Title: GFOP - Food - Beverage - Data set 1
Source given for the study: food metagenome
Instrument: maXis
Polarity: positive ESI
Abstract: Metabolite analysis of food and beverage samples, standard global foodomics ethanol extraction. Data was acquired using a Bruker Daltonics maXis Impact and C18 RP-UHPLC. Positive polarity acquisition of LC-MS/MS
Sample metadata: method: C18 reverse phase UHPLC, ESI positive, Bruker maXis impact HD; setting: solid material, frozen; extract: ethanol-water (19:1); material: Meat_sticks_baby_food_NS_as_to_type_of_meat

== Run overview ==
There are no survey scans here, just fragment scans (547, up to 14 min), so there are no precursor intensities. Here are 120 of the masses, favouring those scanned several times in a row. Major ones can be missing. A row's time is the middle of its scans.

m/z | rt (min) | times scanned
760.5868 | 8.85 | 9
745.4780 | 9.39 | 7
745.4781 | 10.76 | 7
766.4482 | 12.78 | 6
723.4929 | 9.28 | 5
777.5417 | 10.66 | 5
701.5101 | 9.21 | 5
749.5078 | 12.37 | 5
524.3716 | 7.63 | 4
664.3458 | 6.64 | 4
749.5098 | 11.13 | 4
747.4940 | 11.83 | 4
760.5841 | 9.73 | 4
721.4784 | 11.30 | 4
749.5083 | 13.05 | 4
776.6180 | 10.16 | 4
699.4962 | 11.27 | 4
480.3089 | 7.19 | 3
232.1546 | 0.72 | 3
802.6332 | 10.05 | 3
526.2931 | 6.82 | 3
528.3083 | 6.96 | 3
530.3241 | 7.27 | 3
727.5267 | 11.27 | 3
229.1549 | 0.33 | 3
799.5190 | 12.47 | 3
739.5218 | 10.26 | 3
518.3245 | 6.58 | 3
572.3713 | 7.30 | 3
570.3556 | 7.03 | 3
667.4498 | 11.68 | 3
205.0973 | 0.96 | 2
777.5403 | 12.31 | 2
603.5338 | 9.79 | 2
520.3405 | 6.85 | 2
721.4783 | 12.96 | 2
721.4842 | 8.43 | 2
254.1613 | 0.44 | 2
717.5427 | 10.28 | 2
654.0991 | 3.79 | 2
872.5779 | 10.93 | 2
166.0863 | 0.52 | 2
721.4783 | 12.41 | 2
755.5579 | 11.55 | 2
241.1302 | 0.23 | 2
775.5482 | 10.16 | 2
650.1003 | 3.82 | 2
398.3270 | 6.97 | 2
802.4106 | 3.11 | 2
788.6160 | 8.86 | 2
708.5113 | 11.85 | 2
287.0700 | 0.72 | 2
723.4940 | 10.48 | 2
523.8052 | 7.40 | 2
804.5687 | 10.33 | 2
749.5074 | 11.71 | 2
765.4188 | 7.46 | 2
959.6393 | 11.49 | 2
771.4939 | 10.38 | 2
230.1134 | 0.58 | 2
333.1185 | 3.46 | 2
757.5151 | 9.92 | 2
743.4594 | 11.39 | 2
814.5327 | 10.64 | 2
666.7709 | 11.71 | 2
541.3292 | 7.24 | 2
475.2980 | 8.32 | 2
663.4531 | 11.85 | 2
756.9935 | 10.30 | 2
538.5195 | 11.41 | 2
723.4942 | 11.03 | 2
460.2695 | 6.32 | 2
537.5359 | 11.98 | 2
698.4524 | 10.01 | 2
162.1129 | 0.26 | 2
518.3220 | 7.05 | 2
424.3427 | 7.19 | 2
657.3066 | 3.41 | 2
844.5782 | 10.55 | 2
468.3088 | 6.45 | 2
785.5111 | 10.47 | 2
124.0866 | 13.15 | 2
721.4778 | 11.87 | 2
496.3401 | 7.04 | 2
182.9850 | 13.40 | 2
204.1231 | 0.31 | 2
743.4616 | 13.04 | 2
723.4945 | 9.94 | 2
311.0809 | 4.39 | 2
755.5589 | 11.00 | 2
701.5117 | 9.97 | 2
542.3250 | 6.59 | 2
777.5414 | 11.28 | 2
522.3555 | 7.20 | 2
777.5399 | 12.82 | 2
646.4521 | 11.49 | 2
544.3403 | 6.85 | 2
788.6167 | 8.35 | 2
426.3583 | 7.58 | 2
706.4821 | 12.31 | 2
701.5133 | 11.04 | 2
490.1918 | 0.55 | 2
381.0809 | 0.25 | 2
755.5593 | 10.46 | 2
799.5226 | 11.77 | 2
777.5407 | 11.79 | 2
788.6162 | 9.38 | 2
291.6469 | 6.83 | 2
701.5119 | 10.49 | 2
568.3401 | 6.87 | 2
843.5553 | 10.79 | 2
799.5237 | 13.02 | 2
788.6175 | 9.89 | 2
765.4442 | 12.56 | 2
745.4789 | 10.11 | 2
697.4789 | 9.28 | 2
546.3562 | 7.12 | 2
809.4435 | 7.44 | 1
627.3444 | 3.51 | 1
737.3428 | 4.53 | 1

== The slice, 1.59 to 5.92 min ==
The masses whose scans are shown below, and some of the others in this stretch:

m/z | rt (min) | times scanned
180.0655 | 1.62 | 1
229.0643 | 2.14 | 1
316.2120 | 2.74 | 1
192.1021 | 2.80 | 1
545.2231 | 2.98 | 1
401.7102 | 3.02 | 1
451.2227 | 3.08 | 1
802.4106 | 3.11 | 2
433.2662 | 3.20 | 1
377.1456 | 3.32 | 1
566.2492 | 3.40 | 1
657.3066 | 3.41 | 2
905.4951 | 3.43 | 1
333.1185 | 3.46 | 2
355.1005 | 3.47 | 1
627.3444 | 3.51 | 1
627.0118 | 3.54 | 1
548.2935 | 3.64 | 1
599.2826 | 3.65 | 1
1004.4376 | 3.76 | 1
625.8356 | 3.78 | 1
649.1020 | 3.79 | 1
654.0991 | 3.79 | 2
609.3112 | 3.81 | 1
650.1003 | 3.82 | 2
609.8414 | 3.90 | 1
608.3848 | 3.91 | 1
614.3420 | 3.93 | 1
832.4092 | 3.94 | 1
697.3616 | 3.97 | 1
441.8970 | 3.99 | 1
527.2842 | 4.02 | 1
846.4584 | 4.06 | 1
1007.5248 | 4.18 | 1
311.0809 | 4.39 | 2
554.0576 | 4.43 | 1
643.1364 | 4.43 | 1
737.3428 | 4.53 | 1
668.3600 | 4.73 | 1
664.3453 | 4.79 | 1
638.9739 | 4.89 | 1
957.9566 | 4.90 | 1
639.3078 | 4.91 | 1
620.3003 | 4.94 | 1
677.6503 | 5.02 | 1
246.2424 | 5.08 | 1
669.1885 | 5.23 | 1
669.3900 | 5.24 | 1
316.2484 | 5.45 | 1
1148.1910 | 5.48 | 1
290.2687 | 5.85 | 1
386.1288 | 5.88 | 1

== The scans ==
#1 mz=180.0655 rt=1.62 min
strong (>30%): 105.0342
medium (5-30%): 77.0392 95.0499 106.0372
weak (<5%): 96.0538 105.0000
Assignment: Composition C9H10NO3+; not identified further. Class: Benzene and substituted derivatives.
Assigned peaks:
  m/z 105.0342 C7H5O+ (C2H5NO2 lost)
  m/z 95.0499 C6H7O+ (C3H3NO2 lost)
  m/z 77.0392 C6H5+

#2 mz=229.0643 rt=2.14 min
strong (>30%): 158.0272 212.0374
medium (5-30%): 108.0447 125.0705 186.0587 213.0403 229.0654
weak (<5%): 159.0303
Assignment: C9H13N2O3S+; most likely C9H12N2O3S as [M+H]+. No structure assigned.
Assigned peaks:
  m/z 229.0654 C9H13N2O3S+ precursor
  m/z 212.0374 C9H10NO3S+ (NH3 lost)
  m/z 186.0587 C8H12NO2S+ (HNCO lost)
  m/z 158.0272 C6H8NO2S+ (C3H5NO lost)
  m/z 125.0705 C6H9N2O+
  m/z 108.0447 C6H6NO+

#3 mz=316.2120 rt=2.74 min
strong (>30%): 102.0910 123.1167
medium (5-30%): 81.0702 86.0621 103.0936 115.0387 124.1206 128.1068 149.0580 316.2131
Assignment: C16H30NO5+; most likely C16H29NO5 as [M+H]+. No structure assigned. Class: Fatty Acyls.
Assigned peaks:
  m/z 316.2131 C16H30NO5+ precursor
  m/z 128.1068 C7H14NO+
  m/z 123.1167 C9H15+
  m/z 115.0387 C5H7O3+
  m/z 102.0910 C5H12NO+
  m/z 81.0702 C6H9+
Chance of each structure for C16H29NO5 [M+H]+:
  COC(=O)CCC(=O)OCCN1C(C)(C)CC(O)CC1(C)C, p=0.11
  CC1(C)CC(OC(=O)CCCC(=O)O)CC(C)(C)N1CCO (in silico), p=0.03
  COC(=O)CCC(=O)OC1CC(C)(C)N(CCO)C(C)(C)C1 (in silico), p=0.03
  none of these, p=0.83

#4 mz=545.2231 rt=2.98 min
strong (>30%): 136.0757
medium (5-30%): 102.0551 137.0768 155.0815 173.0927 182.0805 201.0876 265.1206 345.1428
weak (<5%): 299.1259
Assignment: Best ion formula, uncertain: C26H33N4O9+.
Assigned peaks:
  m/z 345.1428 C18H21N2O5+
  m/z 201.0876 C8H13N2O4+
  m/z 182.0805 C9H12NO3+
  m/z 173.0927 C7H13N2O3+
  m/z 155.0815 C7H11N2O2+
  m/z 136.0757 C8H10NO+
  m/z 102.0551 C4H8NO2+
Chance of each structure for C26H32N4O9 [M+H]+:
  CC(NC(=O)C(N)CCC(=O)O)C(=O)NC(Cc1ccc(O)cc1)C(=O)NC(Cc1ccc(O)cc1)C(=O)O (in silico), p=0.06
  CC(N)C(=O)NC(CCC(=O)O)C(=O)NC(Cc1ccc(O)cc1)C(=O)NC(Cc1ccc(O)cc1)C(=O)O (in silico), p=0.04
  CC(NC(=O)C(Cc1ccc(O)cc1)NC(=O)C(CCC(=O)O)NC(=O)C(N)Cc1ccc(O)cc1)C(=O)O (in silico), p=0.04
  none of these, p=0.86

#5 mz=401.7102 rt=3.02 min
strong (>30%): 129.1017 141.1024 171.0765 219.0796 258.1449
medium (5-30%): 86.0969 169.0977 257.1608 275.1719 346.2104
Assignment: Low-mass fragments fit 171.0765 C7H11N2O3+, 141.1024 C7H13N2O+, 86.0969 C5H12N+.

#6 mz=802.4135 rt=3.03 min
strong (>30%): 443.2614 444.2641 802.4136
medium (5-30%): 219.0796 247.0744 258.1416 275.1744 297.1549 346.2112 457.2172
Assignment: Tentatively CCC(C)C(NC(=O)C(CCSC)NC(=O)C(N)CC(=O)O)C(=O)N1CCCC1C(=O)NC(C)C(=O)NC(CCC(N)=O)C(=O)NC(CCCCN)C(=O)O or a related isomer (C34H59N9O11S, [M+H]+). Class: Polypeptides.
Assigned peaks:
  m/z 802.4136 C34H60N9O11S+ precursor
  m/z 346.2112 C19H28N3O3+
  m/z 275.1744 C16H23N2O2+

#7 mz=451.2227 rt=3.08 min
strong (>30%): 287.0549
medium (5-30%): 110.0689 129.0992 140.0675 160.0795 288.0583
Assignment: Composition C18H35N4O7S+; not identified further. This scan alone may not settle the call. Some main peaks are unassigned, so the spectrum may be mixed.

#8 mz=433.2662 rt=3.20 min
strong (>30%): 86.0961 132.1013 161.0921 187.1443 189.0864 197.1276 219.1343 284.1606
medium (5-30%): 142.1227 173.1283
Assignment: C19H37N4O7+; most likely C19H36N4O7 as [M+H]+. No structure assigned. Class: Polypeptides.
Assigned peaks:
  m/z 284.1606 C13H22N3O4+
  m/z 219.1343 C9H19N2O4+
  m/z 197.1276 C10H17N2O2+
  m/z 189.0864 C7H13N2O4+
  m/z 187.1443 C9H19N2O2+
  m/z 173.1283 C8H17N2O2+
  m/z 161.0921 C6H13N2O3+
  m/z 142.1227 C8H16NO+
  m/z 132.1013 C6H14NO2+
  m/z 86.0961 C5H12N+

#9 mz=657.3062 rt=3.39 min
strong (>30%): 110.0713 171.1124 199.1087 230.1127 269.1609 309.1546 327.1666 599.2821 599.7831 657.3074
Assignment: Formula only (level 4): C33H37FN10O4, [M+H]+.
Assigned peaks:
  m/z 657.3074 C33H38FN10O4+ precursor
  m/z 599.2821 C30H35N10O4+ (C3H3F lost)
  m/z 327.1666 C15H19N8O+
  m/z 199.1087 C6H16FN2O4+
  m/z 171.1124 C8H15N2O2+
  m/z 110.0713 C5H8N3+

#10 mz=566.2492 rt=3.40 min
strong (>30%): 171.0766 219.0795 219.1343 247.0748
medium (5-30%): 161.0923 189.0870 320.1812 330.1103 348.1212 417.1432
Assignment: C22H40N5O10S+; most likely C22H39N5O10S as [M+H]+. No structure assigned. Class: Carboxylic acids and derivatives.
Assigned peaks:
  m/z 417.1432 C16H25N4O7S+
  m/z 348.1212 C13H22N3O6S+
  m/z 330.1103 C13H20N3O5S+
  m/z 320.1812 C13H26N3O6+
  m/z 219.1343 C9H19N2O4+
  m/z 189.0870 C7H13N2O4+
  m/z 171.0766 C7H11N2O3+
  m/z 161.0923 C6H13N2O3+

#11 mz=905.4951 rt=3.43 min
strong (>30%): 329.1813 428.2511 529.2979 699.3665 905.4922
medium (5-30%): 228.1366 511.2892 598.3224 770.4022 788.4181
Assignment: C38H69N10O15+; most likely C38H68N10O15 as [M+H]+. No structure assigned.
Assigned peaks:
  m/z 905.4922 C38H69N10O15+ precursor
  m/z 770.4022 C33H56N9O12+
  m/z 228.1366 C13H16N4+•
Chance of each structure for C38H68N10O15 [M+H]+:
  CC(NC(=O)C(NC(=O)C(CO)NC(=O)C(NC(=O)C(NC(=O)C(CCC(N)=O)NC(=O)C(NC(=O)C(N)C(C)O)C(C)C)C(C)C)C(C)O)C(C)O)C(=O)NC(C(=O)O)C(C)C, p=0.10
  CC(C)CC(NC(=O)C(N)CO)C(=O)NC(CCC(N)=O)C(=O)NC(C(=O)NC(C(=O)NC(CO)C(=O)NC(C(=O)NC(C)C(=O)NC(C(=O)O)C(C)C)C(C)O)C(C)O)C(C)C (in silico), p=0.04
  none of these, p=0.86

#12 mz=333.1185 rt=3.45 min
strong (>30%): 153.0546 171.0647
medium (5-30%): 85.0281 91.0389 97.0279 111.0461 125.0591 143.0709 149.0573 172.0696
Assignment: Composition C14H21O9+; not identified further.
Assigned peaks:
  m/z 171.0647 C8H11O4+
  m/z 153.0546 C8H9O3+
  m/z 143.0709 C7H11O3+
  m/z 125.0591 C7H9O2+
  m/z 97.0279 C5H5O2+
  m/z 91.0389 C3H7O3+
  m/z 85.0281 C4H5O2+

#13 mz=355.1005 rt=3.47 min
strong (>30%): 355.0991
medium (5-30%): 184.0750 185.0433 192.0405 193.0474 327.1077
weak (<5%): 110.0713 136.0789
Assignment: C14H20NaO9+; most likely C14H20O9 as [M+Na]+. No structure assigned.

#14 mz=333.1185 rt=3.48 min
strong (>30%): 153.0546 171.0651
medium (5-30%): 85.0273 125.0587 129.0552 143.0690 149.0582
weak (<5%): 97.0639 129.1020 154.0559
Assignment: Elutes with scan 13, and the two masses fit one molecule, C14H20O9, as [M+Na]+ there and [M+H]+ here. The ion is then C14H21O9+.
Assigned peaks:
  m/z 171.0651 C8H11O4+
  m/z 153.0546 C8H9O3+
  m/z 129.0552 C6H9O3+
  m/z 125.0587 C7H9O2+
  m/z 97.0639 C6H9O+

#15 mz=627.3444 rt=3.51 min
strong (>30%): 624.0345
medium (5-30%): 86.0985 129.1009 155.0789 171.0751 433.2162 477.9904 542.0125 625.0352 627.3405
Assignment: No annotation.

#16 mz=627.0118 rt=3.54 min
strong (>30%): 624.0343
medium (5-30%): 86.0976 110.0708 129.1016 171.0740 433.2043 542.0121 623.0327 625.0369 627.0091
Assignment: Low-mass fragments fit 110.0708 C5H8N3+.

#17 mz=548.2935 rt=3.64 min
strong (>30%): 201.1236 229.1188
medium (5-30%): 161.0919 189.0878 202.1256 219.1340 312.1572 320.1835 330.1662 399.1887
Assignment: C23H42N5O10+; most likely C23H41N5O10 as [M+H]+. No structure assigned.
Assigned peaks:
  m/z 330.1662 C14H24N3O6+
  m/z 312.1572 C16H24O6+•
  m/z 229.1188 C10H17N2O4+
  m/z 219.1340 C9H19N2O4+
  m/z 201.1236 C9H17N2O3+
  m/z 189.0878 C7H13N2O4+
  m/z 161.0919 C6H13N2O3+

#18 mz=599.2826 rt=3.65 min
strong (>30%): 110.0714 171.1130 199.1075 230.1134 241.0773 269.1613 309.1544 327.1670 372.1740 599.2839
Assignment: Low-mass fragments fit 171.1130 C8H15N2O2+.

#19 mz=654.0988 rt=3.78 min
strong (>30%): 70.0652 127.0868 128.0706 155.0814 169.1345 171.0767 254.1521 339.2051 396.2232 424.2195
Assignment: Low-mass fragments fit 171.0767 C7H11N2O3+, 155.0814 C7H11N2O2+, 128.0706 C6H10NO2+, 127.0868 C6H11N2O+, 70.0652 C4H8N+.

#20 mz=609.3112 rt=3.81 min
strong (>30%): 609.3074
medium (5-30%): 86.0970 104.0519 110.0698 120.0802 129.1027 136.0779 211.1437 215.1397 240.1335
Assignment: Low-mass fragments fit 129.1027 C6H13N2O+, 120.0802 C8H10N+, 86.0970 C5H12N+.

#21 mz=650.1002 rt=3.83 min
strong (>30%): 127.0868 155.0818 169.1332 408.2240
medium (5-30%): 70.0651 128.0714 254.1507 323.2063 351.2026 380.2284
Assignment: Low-mass fragments fit 155.0818 C7H11N2O2+, 127.0868 C6H11N2O+, 70.0651 C4H8N+.

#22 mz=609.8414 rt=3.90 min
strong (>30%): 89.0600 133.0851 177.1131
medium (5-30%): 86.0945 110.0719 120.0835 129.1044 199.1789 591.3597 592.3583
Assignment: Low-mass fragments fit 89.0600 C4H9O2+.

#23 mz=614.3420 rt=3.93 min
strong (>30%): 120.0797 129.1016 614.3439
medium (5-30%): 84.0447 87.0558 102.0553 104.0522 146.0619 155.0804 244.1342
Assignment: Low-mass fragments fit 102.0553 C4H8NO2+, 87.0558 C3H7N2O+, 84.0447 C4H6NO+.

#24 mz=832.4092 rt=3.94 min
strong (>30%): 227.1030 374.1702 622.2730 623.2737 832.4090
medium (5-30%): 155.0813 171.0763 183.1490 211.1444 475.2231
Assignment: Low-mass fragments fit 171.0763 C7H11N2O3+, 155.0813 C7H11N2O2+.

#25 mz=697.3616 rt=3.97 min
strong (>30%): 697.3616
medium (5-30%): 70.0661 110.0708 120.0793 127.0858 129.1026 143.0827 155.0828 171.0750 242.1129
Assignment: Low-mass fragments fit 129.1026 C6H13N2O+, 110.0708 C5H8N3+.

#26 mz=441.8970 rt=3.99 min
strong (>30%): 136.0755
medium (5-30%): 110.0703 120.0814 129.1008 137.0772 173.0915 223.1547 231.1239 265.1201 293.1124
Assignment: Low-mass fragments fit 173.0915 C7H13N2O3+, 136.0755 C8H10NO+, 120.0814 C8H10N+.

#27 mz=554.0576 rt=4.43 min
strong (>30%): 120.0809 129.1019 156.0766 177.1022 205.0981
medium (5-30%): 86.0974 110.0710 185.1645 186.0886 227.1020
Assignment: Low-mass fragments fit 156.0766 C6H10N3O2+, 120.0809 C8H10N+, 110.0710 C5H8N3+.

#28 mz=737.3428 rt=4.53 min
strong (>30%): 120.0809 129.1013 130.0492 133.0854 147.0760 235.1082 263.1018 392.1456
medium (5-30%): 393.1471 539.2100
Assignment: Low-mass fragments fit 147.0760 C5H11N2O3+, 130.0492 C5H8NO3+, 120.0809 C8H10N+.

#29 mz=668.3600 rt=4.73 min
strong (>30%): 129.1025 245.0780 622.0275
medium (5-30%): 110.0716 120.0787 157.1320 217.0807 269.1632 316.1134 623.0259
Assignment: Low-mass fragments fit 129.1025 C6H13N2O+.

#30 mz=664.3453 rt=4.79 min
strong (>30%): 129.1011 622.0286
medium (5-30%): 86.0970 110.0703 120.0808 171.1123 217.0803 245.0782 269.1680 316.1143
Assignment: Low-mass fragments fit 120.0808 C8H10N+, 86.0970 C5H12N+.

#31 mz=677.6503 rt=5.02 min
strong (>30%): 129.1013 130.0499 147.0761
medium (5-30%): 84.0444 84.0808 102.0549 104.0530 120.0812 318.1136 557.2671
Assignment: Low-mass fragments fit 147.0761 C5H11N2O3+, 130.0499 C5H8NO3+, 120.0812 C8H10N+, 102.0549 C4H8NO2+, 84.0808 C5H10N+, 84.0444 C4H6NO+.

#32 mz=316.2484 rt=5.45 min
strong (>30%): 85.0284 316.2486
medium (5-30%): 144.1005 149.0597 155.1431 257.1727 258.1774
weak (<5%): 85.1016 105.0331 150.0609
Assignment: Fragments are those of a acylcarnitine. Mass fits CAR 10:0, C17H33NO4, as [M+H]+.
Assigned peaks:
  m/z 316.2486 C17H34NO4+ precursor
  m/z 155.1431 C10H19O+
  m/z 149.0597 C9H9O2+
  m/z 105.0331 C7H5O+
  m/z 85.0284 C4H5O2+

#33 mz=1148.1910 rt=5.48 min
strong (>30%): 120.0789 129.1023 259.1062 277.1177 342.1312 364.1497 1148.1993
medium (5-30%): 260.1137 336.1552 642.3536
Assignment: Low-mass fragments fit 129.1023 C6H13N2O+.

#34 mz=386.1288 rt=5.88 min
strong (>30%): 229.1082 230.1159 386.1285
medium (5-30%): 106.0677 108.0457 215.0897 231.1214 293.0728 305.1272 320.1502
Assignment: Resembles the [M+H]+ spectrum of Sulfapyrazole (Cc1cc(NS(=O)(=O)c2ccc(N)cc2)n(-c2ccccc2)n1, m/z 329.1067); the precursor differs by +C2H3NO. So [M+H]+ of C18H19N5O3S. Treat the relationship as a lead only.
Assigned peaks:
  m/z 386.1285 C18H20N5O3S+ precursor
  m/z 230.1159 C12H14N4O+•
  m/z 229.1082 C12H13N4O+
  m/z 215.0897 C14H15S+
  m/z 106.0677 C4H12NS+

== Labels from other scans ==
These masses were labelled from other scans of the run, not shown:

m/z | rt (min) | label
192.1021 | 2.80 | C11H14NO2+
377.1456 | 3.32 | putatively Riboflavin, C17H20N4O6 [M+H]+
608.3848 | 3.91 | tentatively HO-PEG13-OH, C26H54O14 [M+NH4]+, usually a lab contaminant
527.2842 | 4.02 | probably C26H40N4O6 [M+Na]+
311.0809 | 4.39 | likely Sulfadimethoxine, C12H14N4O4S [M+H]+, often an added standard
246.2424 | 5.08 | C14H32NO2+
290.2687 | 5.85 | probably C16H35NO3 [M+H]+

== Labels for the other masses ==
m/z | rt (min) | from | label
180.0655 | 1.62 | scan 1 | C9H10NO3+
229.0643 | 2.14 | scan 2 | probably C9H12N2O3S [M+H]+
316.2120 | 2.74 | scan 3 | probably C16H29NO5 [M+H]+
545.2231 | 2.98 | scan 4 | tentatively C26H33N4O9+
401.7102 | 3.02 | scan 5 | unknown
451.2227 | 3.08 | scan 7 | probably C18H35N4O7S+ (the spectrum may be mixed)
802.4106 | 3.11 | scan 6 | tentatively CCC(C)C(NC(=O)C(CCSC)NC(=O)C(N)CC(=O)O)C(=O)N1CCCC1C(=O)NC(C)C(=O)NC(CCC(N)=O)C(=O)NC(CCCCN)C(=O)O or an isomer, C34H59N9O11S [M+H]+
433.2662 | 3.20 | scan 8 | probably C19H36N4O7 [M+H]+
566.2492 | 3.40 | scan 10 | probably C22H39N5O10S [M+H]+
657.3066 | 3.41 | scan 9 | probably C33H37FN10O4 [M+H]+
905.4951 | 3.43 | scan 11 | probably C38H68N10O15 [M+H]+
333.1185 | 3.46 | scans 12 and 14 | probably C14H20O9 [M+H]+
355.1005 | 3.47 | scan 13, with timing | probably [M+Na]+ of the molecule that gives 333.1185 (C14H20O9)
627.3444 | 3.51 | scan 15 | unknown
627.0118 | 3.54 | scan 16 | unknown
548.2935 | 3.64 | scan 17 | probably C23H41N5O10 [M+H]+
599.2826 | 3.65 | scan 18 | unknown
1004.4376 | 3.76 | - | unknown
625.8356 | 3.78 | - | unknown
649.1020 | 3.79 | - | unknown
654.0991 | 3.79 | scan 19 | unknown
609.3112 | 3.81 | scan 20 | unknown
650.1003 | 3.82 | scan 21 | unknown
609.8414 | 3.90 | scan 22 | unknown
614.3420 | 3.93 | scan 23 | unknown
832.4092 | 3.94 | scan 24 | unknown
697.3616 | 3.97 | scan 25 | unknown
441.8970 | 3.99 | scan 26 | unknown
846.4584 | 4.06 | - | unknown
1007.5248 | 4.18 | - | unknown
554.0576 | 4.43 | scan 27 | unknown
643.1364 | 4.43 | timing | probably [2M+Na]+ of the molecule that gives 311.0809 (likely Sulfadimethoxine), often an added standard
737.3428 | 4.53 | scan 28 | unknown
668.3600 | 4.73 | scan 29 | unknown
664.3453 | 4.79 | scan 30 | unknown
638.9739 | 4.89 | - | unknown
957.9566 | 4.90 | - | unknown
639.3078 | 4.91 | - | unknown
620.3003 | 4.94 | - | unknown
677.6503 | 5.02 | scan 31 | unknown
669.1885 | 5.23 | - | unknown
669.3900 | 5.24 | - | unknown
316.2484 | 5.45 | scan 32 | CAR 10:0, C17H33NO4 [M+H]+
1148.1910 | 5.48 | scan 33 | unknown
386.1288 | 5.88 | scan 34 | probably C18H19N5O3S [M+H]+

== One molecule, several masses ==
- At 3.46 min, 2 masses probably come from one molecule, C14H20O9: 333.1185 [M+H]+ and 355.1005 [M+Na]+.
- At 4.39 min, 2 masses probably come from one molecule, likely Sulfadimethoxine (C12H14N4O4S), often an added standard: 311.0809 [M+H]+ and 643.1364 [2M+Na]+.